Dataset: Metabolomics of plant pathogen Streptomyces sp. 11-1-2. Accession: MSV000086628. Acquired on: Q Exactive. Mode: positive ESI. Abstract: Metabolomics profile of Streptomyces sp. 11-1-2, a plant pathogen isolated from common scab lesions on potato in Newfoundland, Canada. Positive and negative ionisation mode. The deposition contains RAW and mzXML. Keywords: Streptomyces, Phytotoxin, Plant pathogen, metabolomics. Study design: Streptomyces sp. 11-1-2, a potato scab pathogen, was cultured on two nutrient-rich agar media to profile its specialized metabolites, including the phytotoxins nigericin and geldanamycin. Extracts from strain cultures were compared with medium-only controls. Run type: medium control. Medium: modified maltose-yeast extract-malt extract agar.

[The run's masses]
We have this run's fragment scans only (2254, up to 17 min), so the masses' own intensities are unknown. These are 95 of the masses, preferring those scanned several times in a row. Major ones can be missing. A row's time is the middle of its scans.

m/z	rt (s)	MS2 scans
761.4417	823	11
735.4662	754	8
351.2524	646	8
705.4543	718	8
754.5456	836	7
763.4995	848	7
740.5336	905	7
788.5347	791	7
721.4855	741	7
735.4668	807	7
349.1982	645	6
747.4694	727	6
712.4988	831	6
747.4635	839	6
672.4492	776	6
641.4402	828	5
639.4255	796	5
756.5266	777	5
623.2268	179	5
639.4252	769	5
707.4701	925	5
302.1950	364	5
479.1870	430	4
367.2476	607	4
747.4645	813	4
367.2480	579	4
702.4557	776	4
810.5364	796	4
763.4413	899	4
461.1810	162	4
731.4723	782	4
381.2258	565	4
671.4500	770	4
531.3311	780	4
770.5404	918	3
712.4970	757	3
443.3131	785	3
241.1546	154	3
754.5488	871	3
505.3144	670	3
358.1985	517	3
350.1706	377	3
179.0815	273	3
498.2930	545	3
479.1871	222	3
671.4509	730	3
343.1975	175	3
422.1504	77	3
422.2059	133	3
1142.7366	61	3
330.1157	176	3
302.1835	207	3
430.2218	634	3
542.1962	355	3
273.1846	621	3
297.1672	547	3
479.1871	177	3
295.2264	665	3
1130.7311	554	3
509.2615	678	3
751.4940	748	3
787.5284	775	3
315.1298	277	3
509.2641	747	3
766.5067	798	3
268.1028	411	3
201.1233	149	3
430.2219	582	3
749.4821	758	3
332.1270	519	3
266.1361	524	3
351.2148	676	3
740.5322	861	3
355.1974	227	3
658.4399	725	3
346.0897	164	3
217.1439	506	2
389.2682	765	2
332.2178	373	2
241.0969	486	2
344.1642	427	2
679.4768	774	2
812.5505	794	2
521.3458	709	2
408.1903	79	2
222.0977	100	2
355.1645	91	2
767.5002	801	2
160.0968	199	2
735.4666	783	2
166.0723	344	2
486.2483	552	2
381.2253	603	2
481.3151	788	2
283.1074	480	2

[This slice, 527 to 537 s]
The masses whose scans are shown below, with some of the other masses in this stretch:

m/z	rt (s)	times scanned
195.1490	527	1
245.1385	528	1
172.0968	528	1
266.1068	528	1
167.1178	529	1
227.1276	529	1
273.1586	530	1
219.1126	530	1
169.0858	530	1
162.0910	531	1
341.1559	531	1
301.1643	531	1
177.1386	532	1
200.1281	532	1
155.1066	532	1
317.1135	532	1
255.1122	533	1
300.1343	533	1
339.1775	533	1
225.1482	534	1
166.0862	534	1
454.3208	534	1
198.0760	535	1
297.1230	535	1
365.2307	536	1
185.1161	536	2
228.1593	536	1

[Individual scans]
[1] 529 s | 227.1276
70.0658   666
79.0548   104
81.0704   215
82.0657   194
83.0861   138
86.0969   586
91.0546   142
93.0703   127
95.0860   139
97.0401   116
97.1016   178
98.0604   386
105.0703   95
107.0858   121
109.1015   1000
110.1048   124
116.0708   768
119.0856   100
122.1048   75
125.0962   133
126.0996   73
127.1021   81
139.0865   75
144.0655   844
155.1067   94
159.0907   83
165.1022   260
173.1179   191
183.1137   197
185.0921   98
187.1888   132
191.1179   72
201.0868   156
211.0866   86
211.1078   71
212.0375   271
Precursor loses C5H8O4 to 95.0860, C6H10O4 to 81.0704. By mass alone: 173.1179 C9H17O3+, 165.1022 C9H13N2O+, 155.1067 C9H15O2+, 125.0962 C8H13O+, 119.0856 C9H11+, 109.1015 C8H13+, 107.0858 C8H11+, 105.0703 C8H9+, 97.1016 C7H13+, 95.0860 C7H11+, 93.0703 C7H9+, 91.0546 C7H7+, 86.0969 C5H12N+, 83.0861 C6H11+, 82.0657 C5H8N+, 81.0704 C6H9+, 79.0548 C6H7+. Often a marker: 86.0969 (leucine or isoleucine immonium); isomers are possible.

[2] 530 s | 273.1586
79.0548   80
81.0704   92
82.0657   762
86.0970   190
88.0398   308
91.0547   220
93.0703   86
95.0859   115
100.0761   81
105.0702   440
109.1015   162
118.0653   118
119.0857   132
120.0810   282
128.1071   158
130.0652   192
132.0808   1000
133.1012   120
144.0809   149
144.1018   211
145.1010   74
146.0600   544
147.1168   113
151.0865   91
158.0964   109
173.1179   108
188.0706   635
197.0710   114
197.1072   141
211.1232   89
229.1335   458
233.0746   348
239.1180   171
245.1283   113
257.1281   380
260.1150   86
Precursor loses C2H4 to 245.1283. By mass alone: 158.0964 C11H12N+, 151.0865 C8H11N2O+, 147.1168 C11H15+, 145.1010 C11H13+, 144.1018 C7H14NO2+, 144.0809 C10H10N+, 133.1012 C10H13+, 132.0808 C9H10N+, 130.0652 C9H8N+, 128.1071 C7H14NO+, 120.0810 C8H10N+, 119.0857 C9H11+, 118.0653 C8H8N+, 109.1015 C8H13+, 105.0702 C8H9+, 100.0761 C5H10NO+, 95.0859 C7H11+, 93.0703 C7H9+, 91.0547 C7H7+, 88.0398 C3H6NO2+, 86.0970 C5H12N+, 82.0657 C5H8N+, 81.0704 C6H9+, 79.0548 C6H7+. Often a marker: 130.0652 (indole methylene), 120.0810 (phenylalanine immonium), 91.0547 (benzyl or tropylium); isomers are possible.

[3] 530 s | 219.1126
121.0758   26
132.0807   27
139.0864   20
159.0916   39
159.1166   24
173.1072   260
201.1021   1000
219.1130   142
C12H15N2O2+; most likely C12H14N2O2 as [M+H]+. No structure assigned.
Assigned peaks:
173.1072: C11H13N2+ (CH2O2 lost)
201.1021: C12H13N2O+ (H2O lost)
219.1130: C12H15N2O2+ precursor

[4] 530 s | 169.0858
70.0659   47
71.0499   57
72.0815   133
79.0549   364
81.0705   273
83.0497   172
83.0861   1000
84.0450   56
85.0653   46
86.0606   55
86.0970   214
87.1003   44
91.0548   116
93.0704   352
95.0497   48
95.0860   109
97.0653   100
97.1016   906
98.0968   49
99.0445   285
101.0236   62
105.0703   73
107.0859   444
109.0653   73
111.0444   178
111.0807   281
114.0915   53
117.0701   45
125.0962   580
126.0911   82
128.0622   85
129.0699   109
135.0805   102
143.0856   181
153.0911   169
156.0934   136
Precursor loses CO2 to 125.0962, C2H2O3 to 95.0860, C3H2O3 to 83.0861. By mass alone: 153.0911 C9H13O2+, 135.0805 C9H11O+, 125.0962 C8H13O+, 111.0807 C7H11O+, 111.0444 C6H7O2+, 109.0653 C7H9O+, 107.0859 C8H11+, 105.0703 C8H9+, 101.0236 C4H5O3+, 99.0445 C5H7O2+, 97.1016 C7H13+, 97.0653 C6H9O+, 95.0860 C7H11+, 93.0704 C7H9+, 91.0548 C7H7+, 83.0861 C6H11+, 83.0497 C5H7O+, 81.0705 C6H9+.

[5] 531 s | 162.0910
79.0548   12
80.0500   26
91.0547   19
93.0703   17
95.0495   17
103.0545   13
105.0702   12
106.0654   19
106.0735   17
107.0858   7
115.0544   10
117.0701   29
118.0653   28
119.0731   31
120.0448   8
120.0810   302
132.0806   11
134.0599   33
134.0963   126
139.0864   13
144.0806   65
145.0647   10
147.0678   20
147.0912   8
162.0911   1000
The ion is C10H12NO+.
Assigned peaks:
80.0500: C5H6N+ (C5H6O lost)
91.0547: C7H7+ (C3H5NO lost)
93.0703: C7H9+ (C3H3NO lost)
95.0495: C6H7O+ (C4H5N lost)
103.0545: C8H7+ (C2H5NO lost)
106.0654: C7H8N+ (C3H4O lost)
117.0701: C9H9+ (CH3NO lost)
118.0653: C8H8N+ (C2H4O lost)
119.0731: C8H9N+•
120.0810: C8H10N+ (C2H2O lost)
134.0599: C8H8NO+ (C2H4 lost)
134.0963: C9H12N+ (CO lost)
144.0806: C10H10N+ (H2O lost)
162.0911: C10H12NO+ precursor

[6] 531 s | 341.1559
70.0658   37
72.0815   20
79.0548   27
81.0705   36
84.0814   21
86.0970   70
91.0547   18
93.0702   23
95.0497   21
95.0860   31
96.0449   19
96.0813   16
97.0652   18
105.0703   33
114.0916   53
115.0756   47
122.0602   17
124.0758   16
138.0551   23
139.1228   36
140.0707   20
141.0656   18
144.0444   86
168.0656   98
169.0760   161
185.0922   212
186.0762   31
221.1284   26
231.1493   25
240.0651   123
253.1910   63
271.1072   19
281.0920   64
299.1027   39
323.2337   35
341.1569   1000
By mass alone: 141.0656 C6H9N2O2+, 140.0707 C7H10NO2+, 139.1228 C8H15N2+, 138.0551 C7H8NO2+, 124.0758 C7H10NO+, 122.0602 C7H8NO+, 115.0756 C6H11O2+, 114.0916 C6H12NO+, 105.0703 C8H9+, 97.0652 C6H9O+, 96.0813 C6H10N+, 96.0449 C5H6NO+, 95.0860 C7H11+, 95.0497 C6H7O+, 93.0702 C7H9+, 91.0547 C7H7+, 86.0970 C5H12N+, 84.0814 C5H10N+, 81.0705 C6H9+, 79.0548 C6H7+. Often a marker: 86.0970 (leucine or isoleucine immonium); isomers are possible.

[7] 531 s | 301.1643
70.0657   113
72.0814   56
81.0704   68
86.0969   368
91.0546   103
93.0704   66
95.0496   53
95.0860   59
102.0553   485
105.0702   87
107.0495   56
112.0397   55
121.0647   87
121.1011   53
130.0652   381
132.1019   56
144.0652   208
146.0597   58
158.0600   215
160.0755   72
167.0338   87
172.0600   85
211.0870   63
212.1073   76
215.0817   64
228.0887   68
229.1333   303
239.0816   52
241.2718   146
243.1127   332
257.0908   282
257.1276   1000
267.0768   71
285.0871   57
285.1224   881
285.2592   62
By mass alone: 160.0755 C10H10NO+, 132.1019 C6H14NO2+, 130.0652 C9H8N+, 121.1011 C9H13+, 121.0647 C8H9O+, 112.0397 C5H6NO2+, 107.0495 C7H7O+, 105.0702 C8H9+, 102.0553 C4H8NO2+, 95.0860 C7H11+, 95.0496 C6H7O+, 93.0704 C7H9+, 91.0546 C7H7+, 86.0969 C5H12N+, 81.0704 C6H9+. Often a marker: 130.0652 (indole methylene), 86.0969 (leucine or isoleucine immonium); isomers are possible.

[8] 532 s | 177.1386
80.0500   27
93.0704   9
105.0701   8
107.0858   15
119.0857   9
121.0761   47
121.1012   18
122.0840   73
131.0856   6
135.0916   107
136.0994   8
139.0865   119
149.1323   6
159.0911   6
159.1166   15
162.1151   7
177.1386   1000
C11H17N2+; most likely C11H16N2 as [M+H]+. No structure assigned.
Assigned peaks:
80.0500: C5H6N+ (C6H11N lost)
93.0704: C7H9+ (C4H8N2 lost)
105.0701: C8H9+ (C3H8N2 lost)
107.0858: C8H11+ (C3H6N2 lost)
119.0857: C9H11+ (C2H6N2 lost)
121.0761: C7H9N2+ (C4H8 lost)
121.1012: C9H13+ (C2H4N2 lost)
122.0840: C7H10N2+•
131.0856: C10H11+ (CH6N2 lost)
135.0916: C8H11N2+ (C3H6 lost)
177.1386: C11H17N2+ precursor

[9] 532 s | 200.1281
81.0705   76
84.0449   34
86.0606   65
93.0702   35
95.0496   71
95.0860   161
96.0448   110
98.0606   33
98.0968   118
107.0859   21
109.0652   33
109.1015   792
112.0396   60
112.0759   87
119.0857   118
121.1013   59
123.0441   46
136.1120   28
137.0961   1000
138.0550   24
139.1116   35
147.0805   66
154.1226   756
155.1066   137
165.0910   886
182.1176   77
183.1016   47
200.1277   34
C10H18NO3+; most likely C10H17NO3 as [M+H]+. No structure assigned.
Assigned peaks:
81.0705: C6H9+ (C4H9NO3 lost)
86.0606: C4H8NO+ (C6H10O2 lost)
95.0496: C6H7O+ (C4H11NO2 lost)
95.0860: C7H11+ (C3H7NO3 lost)
96.0448: C5H6NO+ (C5H12O2 lost)
98.0968: C6H12N+ (C4H6O3 lost)
109.1015: C8H13+ (C2H5NO3 lost)
112.0396: C5H6NO2+ (C5H12O lost)
112.0759: C6H10NO+ (C4H8O2 lost)
119.0857: C9H11+
121.1013: C9H13+ (CH5NO3 lost)
123.0441: C7H7O2+
137.0961: C9H13O+ (CH5NO2 lost)
147.0805: C10H11O+ (2 H2O + NH3 lost)
154.1226: C9H16NO+ (CH2O2 lost)
155.1066: C9H15O2+ (CH3NO lost)
165.0910: C10H13O2+ (H2O + NH3 lost)
182.1176: C10H16NO2+ (H2O lost)
183.1016: C10H15O3+ (NH3 lost)
200.1277: C10H18NO3+ precursor

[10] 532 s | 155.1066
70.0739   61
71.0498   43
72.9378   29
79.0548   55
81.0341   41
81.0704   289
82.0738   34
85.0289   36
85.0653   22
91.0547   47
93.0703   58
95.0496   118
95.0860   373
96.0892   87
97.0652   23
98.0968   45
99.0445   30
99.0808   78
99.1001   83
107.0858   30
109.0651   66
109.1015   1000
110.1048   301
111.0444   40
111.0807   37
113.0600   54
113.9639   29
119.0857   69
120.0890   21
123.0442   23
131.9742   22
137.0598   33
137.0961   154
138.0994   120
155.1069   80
C9H15O2+; most likely C9H14O2 as [M+H]+. No structure assigned.
Ranked candidates for C9H14O2 [M+H]+:
2-nonen-4-olide, CCCCCC1C=CC(=O)O1: 0.12
2-butan-2-yl-2,3-dihydropyran-6-one, CCC(C)C1CC=CC(=O)O1: 0.05
2-butyl-3-methyl-2H-furan-5-one, CCCCC1OC(=O)C=C1C: 0.03
not listed: 0.80
Assigned peaks:
71.0498: C4H7O+ (C5H8O lost)
79.0548: C6H7+ (C3H8O2 lost)
81.0341: C5H5O+ (C4H10O lost)
81.0704: C6H9+ (C3H6O2 lost)
91.0547: C7H7+
93.0703: C7H9+ (C2H6O2 lost)
95.0496: C6H7O+ (C3H8O lost)
95.0860: C7H11+ (C2H4O2 lost)
99.0808: C6H11O+ (C3H4O lost)
109.0651: C7H9O+ (C2H6O lost)
109.1015: C8H13+ (CH2O2 lost)
111.0444: C6H7O2+ (C3H8 lost)
113.0600: C6H9O2+ (C3H6 lost)
119.0857: C9H11+ (2 H2O lost)
137.0961: C9H13O+ (H2O lost)
155.1069: C9H15O2+ precursor

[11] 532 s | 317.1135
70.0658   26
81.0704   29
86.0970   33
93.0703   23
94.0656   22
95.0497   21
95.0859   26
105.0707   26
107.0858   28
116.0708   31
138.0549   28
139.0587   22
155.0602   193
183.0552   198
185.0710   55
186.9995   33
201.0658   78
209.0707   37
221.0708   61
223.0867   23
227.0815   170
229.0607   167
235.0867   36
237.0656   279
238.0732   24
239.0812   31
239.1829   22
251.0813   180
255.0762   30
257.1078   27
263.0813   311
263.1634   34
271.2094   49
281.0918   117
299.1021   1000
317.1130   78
C16H17N2O5+; most likely C16H16N2O5 as [M+H]+. No structure assigned.
Assigned peaks:
155.0602: C10H7N2+ (C6H10O5 lost)
183.0552: C11H7N2O+ (C5H10O4 lost)
185.0710: C11H9N2O+ (C5H8O4 lost)
201.0658: C11H9N2O2+ (C5H8O3 lost)
221.0708: C14H9N2O+
227.0815: C13H11N2O2+ (C3H6O3 lost)
229.0607: C12H9N2O3+ (C4H8O2 lost)
237.0656: C14H9N2O2+
251.0813: C15H11N2O2+
263.0813: C16H11N2O2+ (3 H2O lost)
281.0918: C16H13N2O3+ (2 H2O lost)
299.1021: C16H15N2O4+ (H2O lost)
317.1130: C16H17N2O5+ precursor

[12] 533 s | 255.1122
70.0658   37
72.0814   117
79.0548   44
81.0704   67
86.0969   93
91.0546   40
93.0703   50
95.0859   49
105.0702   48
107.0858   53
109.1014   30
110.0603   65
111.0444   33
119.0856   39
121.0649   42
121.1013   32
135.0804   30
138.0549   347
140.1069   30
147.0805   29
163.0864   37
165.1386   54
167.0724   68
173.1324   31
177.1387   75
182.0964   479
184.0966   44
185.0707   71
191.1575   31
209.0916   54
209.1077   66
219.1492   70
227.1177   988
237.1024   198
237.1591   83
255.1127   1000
C15H15N2O2+; most likely C15H14N2O2 as [M+H]+. No structure assigned.
Ranked candidates for C15H14N2O2 [M+H]+:
1-propan-2-yl-9H-pyrido[3,4-b]indole-3-carboxylic acid, CC(C)c1nc(C(=O)O)cc2c1[nH]c1ccccc12: 0.26
1-propyl-9H-pyrido[3,4-b]indole-3-carboxylic acid, CCCc1nc(C(=O)O)cc2c1[nH]c1ccccc12: 0.04
not listed: 0.70
Assigned peaks:
79.0548: C6H7+ (C9H8N2O2 lost)
81.0704: C6H9+ (C9H6N2O2 lost)
91.0546: C7H7+ (C8H8N2O2 lost)
93.0703: C7H9+ (C8H6N2O2 lost)
95.0859: C7H11+ (C8H4N2O2 lost)
105.0702: C8H9+ (C7H6N2O2 lost)
107.0858: C8H11+ (C7H4N2O2 lost)
110.0603: C6H8NO+ (C9H7NO lost)
121.0649: C8H9O+ (C7H6N2O lost)
138.0549: C7H8NO2+ (C8H7N lost)
182.0964: C13H12N+ (C2H3NO2 lost)
185.0707: C11H9N2O+ (C4H6O lost)
209.1077: C14H13N2+ (CH2O2 lost)
227.1177: C14H15N2O+ (CO lost)
237.1024: C15H13N2O+ (H2O lost)
255.1127: C15H15N2O2+ precursor

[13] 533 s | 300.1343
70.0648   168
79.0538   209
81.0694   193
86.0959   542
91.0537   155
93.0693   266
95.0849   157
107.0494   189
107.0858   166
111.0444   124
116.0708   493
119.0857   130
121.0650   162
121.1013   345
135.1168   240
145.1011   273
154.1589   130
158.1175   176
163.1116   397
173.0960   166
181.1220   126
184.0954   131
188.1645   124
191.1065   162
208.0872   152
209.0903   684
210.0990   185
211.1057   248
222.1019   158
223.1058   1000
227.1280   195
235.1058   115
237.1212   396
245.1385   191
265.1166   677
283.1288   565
C16H18N3O3+; most likely C16H17N3O3 as [M+H]+. No structure assigned. A better scan would help confirm this.
Assigned peaks:
70.0648: C4H8N+
79.0538: C6H7+
81.0694: C6H9+
86.0959: C5H12N+
91.0537: C7H7+
93.0693: C7H9+
95.0849: C7H11+
107.0494: C7H7O+ (C9H11N3O2 lost)
107.0858: C8H11+ (C8H7N3O3 lost)
111.0444: C6H7O2+ (C10H11N3O lost)
116.0708: C5H10NO2+ (C11H8N2O lost)
119.0857: C9H11+ (C7H7N3O3 lost)
121.0650: C8H9O+ (C8H9N3O2 lost)
121.1013: C9H13+ (C7H5N3O3 lost)
135.1168: C10H15+ (C6H3N3O3 lost)
145.1011: C11H13+ (C5H5N3O3 lost)
163.1116: C11H15O+ (C5H3N3O2 lost)
173.0960: C12H13O+ (C4H5N3O2 lost)
191.1065: C12H15O2+ (C4H3N3O lost)
208.0872: C13H10N3+ (C3H8O3 lost)
222.1019: C14H12N3+ (C2H6O3 lost)

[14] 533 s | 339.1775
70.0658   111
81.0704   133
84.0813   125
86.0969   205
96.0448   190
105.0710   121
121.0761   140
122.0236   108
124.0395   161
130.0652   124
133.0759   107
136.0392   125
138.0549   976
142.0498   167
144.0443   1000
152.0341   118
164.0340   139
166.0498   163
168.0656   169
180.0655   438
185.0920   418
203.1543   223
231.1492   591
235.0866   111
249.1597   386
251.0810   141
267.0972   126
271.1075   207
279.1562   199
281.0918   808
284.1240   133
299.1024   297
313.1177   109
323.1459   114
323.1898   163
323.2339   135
Precursor loses C2H4O2 to 279.1562. By mass alone: 138.0549 C7H8NO2+, 133.0759 C8H9N2+, 130.0652 C9H8N+, 124.0395 C6H6NO2+, 121.0761 C7H9N2+, 96.0448 C5H6NO+, 86.0969 C5H12N+, 84.0813 C5H10N+, 81.0704 C6H9+. Often a marker: 86.0969 (leucine or isoleucine immonium); isomers are possible.

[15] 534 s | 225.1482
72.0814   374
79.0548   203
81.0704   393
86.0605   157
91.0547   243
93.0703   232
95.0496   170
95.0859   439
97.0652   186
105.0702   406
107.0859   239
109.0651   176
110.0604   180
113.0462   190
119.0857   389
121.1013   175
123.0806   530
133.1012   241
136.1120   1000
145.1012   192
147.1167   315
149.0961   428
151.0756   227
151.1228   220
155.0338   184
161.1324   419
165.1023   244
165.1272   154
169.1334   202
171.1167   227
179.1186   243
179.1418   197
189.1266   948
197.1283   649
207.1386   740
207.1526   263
The ion is C13H21O3+.
Assigned peaks:
79.0548: C6H7+ (C7H14O3 lost)
81.0704: C6H9+ (C7H12O3 lost)
91.0547: C7H7+ (C6H14O3 lost)
93.0703: C7H9+ (C6H12O3 lost)
95.0496: C6H7O+ (C7H14O2 lost)
95.0859: C7H11+ (C6H10O3 lost)
97.0652: C6H9O+ (C7H12O2 lost)
105.0702: C8H9+ (C5H12O3 lost)
107.0859: C8H11+ (C5H10O3 lost)
109.0651: C7H9O+ (C6H12O2 lost)
119.0857: C9H11+ (C4H10O3 lost)
121.1013: C9H13+ (C4H8O3 lost)
123.0806: C8H11O+ (C5H10O2 lost)
133.1012: C10H13+ (C3H8O3 lost)
145.1012: C11H13+
147.1167: C11H15+ (C2H6O3 lost)
149.0961: C10H13O+ (C3H8O2 lost)
151.0756: C9H11O2+ (C4H10O lost)
161.1324: C12H17+ (CH2O2 + H2O lost)
165.1272: C11H17O+ (C2H4O2 lost)
171.1167: C13H15+ (3 H2O lost)
207.1386: C13H19O2+ (H2O lost)

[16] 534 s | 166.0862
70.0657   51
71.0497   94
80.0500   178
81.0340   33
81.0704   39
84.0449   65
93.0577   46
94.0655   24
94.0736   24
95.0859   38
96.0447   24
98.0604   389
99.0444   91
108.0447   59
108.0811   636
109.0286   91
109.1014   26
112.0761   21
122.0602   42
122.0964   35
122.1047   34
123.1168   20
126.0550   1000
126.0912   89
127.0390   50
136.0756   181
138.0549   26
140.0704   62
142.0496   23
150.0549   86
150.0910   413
The ion is C9H12NO2+.
Assigned peaks:
70.0657: C4H8N+ (C5H4O2 lost)
71.0497: C4H7O+ (C5H5NO lost)
80.0500: C5H6N+ (C4H6O2 lost)
84.0449: C4H6NO+ (C5H6O lost)
98.0604: C5H8NO+ (C4H4O lost)
99.0444: C5H7O2+ (C4H5N lost)
108.0447: C6H6NO+ (C3H6O lost)
108.0811: C7H10N+ (C2H2O2 lost)
109.0286: C6H5O2+ (C3H7N lost)
122.0602: C7H8NO+ (C2H4O lost)
126.0550: C6H8NO2+ (C3H4 lost)
136.0756: C8H10NO+ (CH2O lost)
140.0704: C7H10NO2+ (C2H2 lost)
150.0549: C8H8NO2+ (CH4 lost)

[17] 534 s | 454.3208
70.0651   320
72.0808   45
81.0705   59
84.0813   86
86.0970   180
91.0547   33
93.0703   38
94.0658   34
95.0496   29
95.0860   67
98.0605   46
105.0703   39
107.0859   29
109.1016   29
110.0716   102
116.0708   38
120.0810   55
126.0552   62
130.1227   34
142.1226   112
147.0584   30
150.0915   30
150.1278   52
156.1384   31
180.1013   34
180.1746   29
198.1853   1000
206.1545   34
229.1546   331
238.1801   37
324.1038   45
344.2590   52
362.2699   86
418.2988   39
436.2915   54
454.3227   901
By mass alone: 150.1278 C10H16N+, 142.1226 C8H16NO+, 126.0552 C6H8NO2+, 120.0810 C8H10N+, 110.0716 C5H8N3+, 95.0860 C7H11+, 86.0970 C5H12N+, 84.0813 C5H10N+, 81.0705 C6H9+, 70.0651 C4H8N+. Often a marker: 86.0970 (leucine or isoleucine immonium), 70.0651 (proline immonium); isomers are possible.

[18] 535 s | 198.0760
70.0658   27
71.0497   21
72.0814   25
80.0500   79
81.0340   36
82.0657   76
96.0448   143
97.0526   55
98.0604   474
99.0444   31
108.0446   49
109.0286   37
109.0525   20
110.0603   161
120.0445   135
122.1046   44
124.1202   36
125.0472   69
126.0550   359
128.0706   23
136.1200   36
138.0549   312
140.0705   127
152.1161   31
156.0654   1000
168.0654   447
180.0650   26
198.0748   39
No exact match. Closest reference: N-acetylglucosamine, CC(O)=NC1C(O)OC(CO)C(O)C1O ([M+H-2H2O]+ 186.0761), shifted by +12.0000 (+C). Ion formula C9H12NO4+. Treat the relationship as a lead only.
Assigned peaks:
80.0500: C5H6N+ (C4H6O4 lost)
81.0340: C5H5O+ (C4H7NO3 lost)
82.0657: C5H8N+ (C4H4O4 lost)
96.0448: C5H6NO+ (C4H6O3 lost)
98.0604: C5H8NO+ (C4H4O3 lost)
99.0444: C5H7O2+ (C4H5NO2 lost)
108.0446: C6H6NO+ (C3H6O3 lost)
109.0286: C6H5O2+ (C3H7NO2 lost)
110.0603: C6H8NO+ (C3H4O3 lost)
120.0445: C7H6NO+ (C2H6O3 lost)
126.0550: C6H8NO2+ (C3H4O2 lost)
138.0549: C7H8NO2+ (C2H4O2 lost)
156.0654: C7H10NO3+ (C2H2O lost)
168.0654: C8H10NO3+ (CH2O lost)
180.0650: C9H10NO3+ (H2O lost)
198.0748: C9H12NO4+ precursor

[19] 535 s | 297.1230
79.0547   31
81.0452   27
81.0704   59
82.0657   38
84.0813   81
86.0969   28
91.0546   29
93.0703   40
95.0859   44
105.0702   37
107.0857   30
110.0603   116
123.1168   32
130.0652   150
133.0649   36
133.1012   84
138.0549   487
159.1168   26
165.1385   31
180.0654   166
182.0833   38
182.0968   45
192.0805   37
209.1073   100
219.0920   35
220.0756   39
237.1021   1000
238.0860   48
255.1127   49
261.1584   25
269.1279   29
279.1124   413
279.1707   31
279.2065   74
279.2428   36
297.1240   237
The ion is C17H17N2O3+.
Assigned peaks:
81.0704: C6H9+
84.0813: C5H10N+
93.0703: C7H9+
95.0859: C7H11+
110.0603: C6H8NO+ (C11H9NO2 lost)
130.0652: C9H8N+ (C8H9NO3 lost)
133.1012: C10H13+ (C7H4N2O3 lost)
138.0549: C7H8NO2+ (C10H9NO lost)
180.0654: C9H10NO3+ (C8H7N lost)
182.0968: C13H12N+ (C4H5NO3 lost)
209.1073: C14H13N2+ (C3H4O3 lost)
237.1021: C15H13N2O+ (C2H4O2 lost)
238.0860: C15H12NO2+ (C2H5NO lost)
255.1127: C15H15N2O2+ (C2H2O lost)
279.1124: C17H15N2O2+ (H2O lost)
297.1240: C17H17N2O3+ precursor

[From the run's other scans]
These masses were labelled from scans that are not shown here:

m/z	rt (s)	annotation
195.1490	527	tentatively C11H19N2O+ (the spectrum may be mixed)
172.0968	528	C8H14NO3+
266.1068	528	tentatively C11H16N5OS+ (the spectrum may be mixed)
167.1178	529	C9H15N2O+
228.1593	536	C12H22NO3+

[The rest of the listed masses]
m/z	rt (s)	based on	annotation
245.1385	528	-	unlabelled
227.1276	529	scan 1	unlabelled
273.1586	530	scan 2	unlabelled
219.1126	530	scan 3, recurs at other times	probably C12H14N2O2 [M+H]+ (perhaps background, or a peak's tail)
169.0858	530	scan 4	unlabelled
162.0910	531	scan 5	C10H12NO+
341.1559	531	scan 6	unlabelled
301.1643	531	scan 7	unlabelled
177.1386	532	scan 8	probably C11H16N2 [M+H]+
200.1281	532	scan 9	probably C10H17NO3 [M+H]+
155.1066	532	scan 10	probably C9H14O2 [M+H]+
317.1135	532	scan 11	probably C16H16N2O5 [M+H]+
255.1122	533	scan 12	probably C15H14N2O2 [M+H]+
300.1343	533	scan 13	probably C16H17N3O3 [M+H]+
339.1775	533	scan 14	unlabelled
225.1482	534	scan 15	C13H21O3+
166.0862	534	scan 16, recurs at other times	C9H12NO2+ (perhaps background, or a peak's tail)
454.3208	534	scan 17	unlabelled
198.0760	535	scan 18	C9H12NO4+
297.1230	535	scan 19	C17H17N2O3+
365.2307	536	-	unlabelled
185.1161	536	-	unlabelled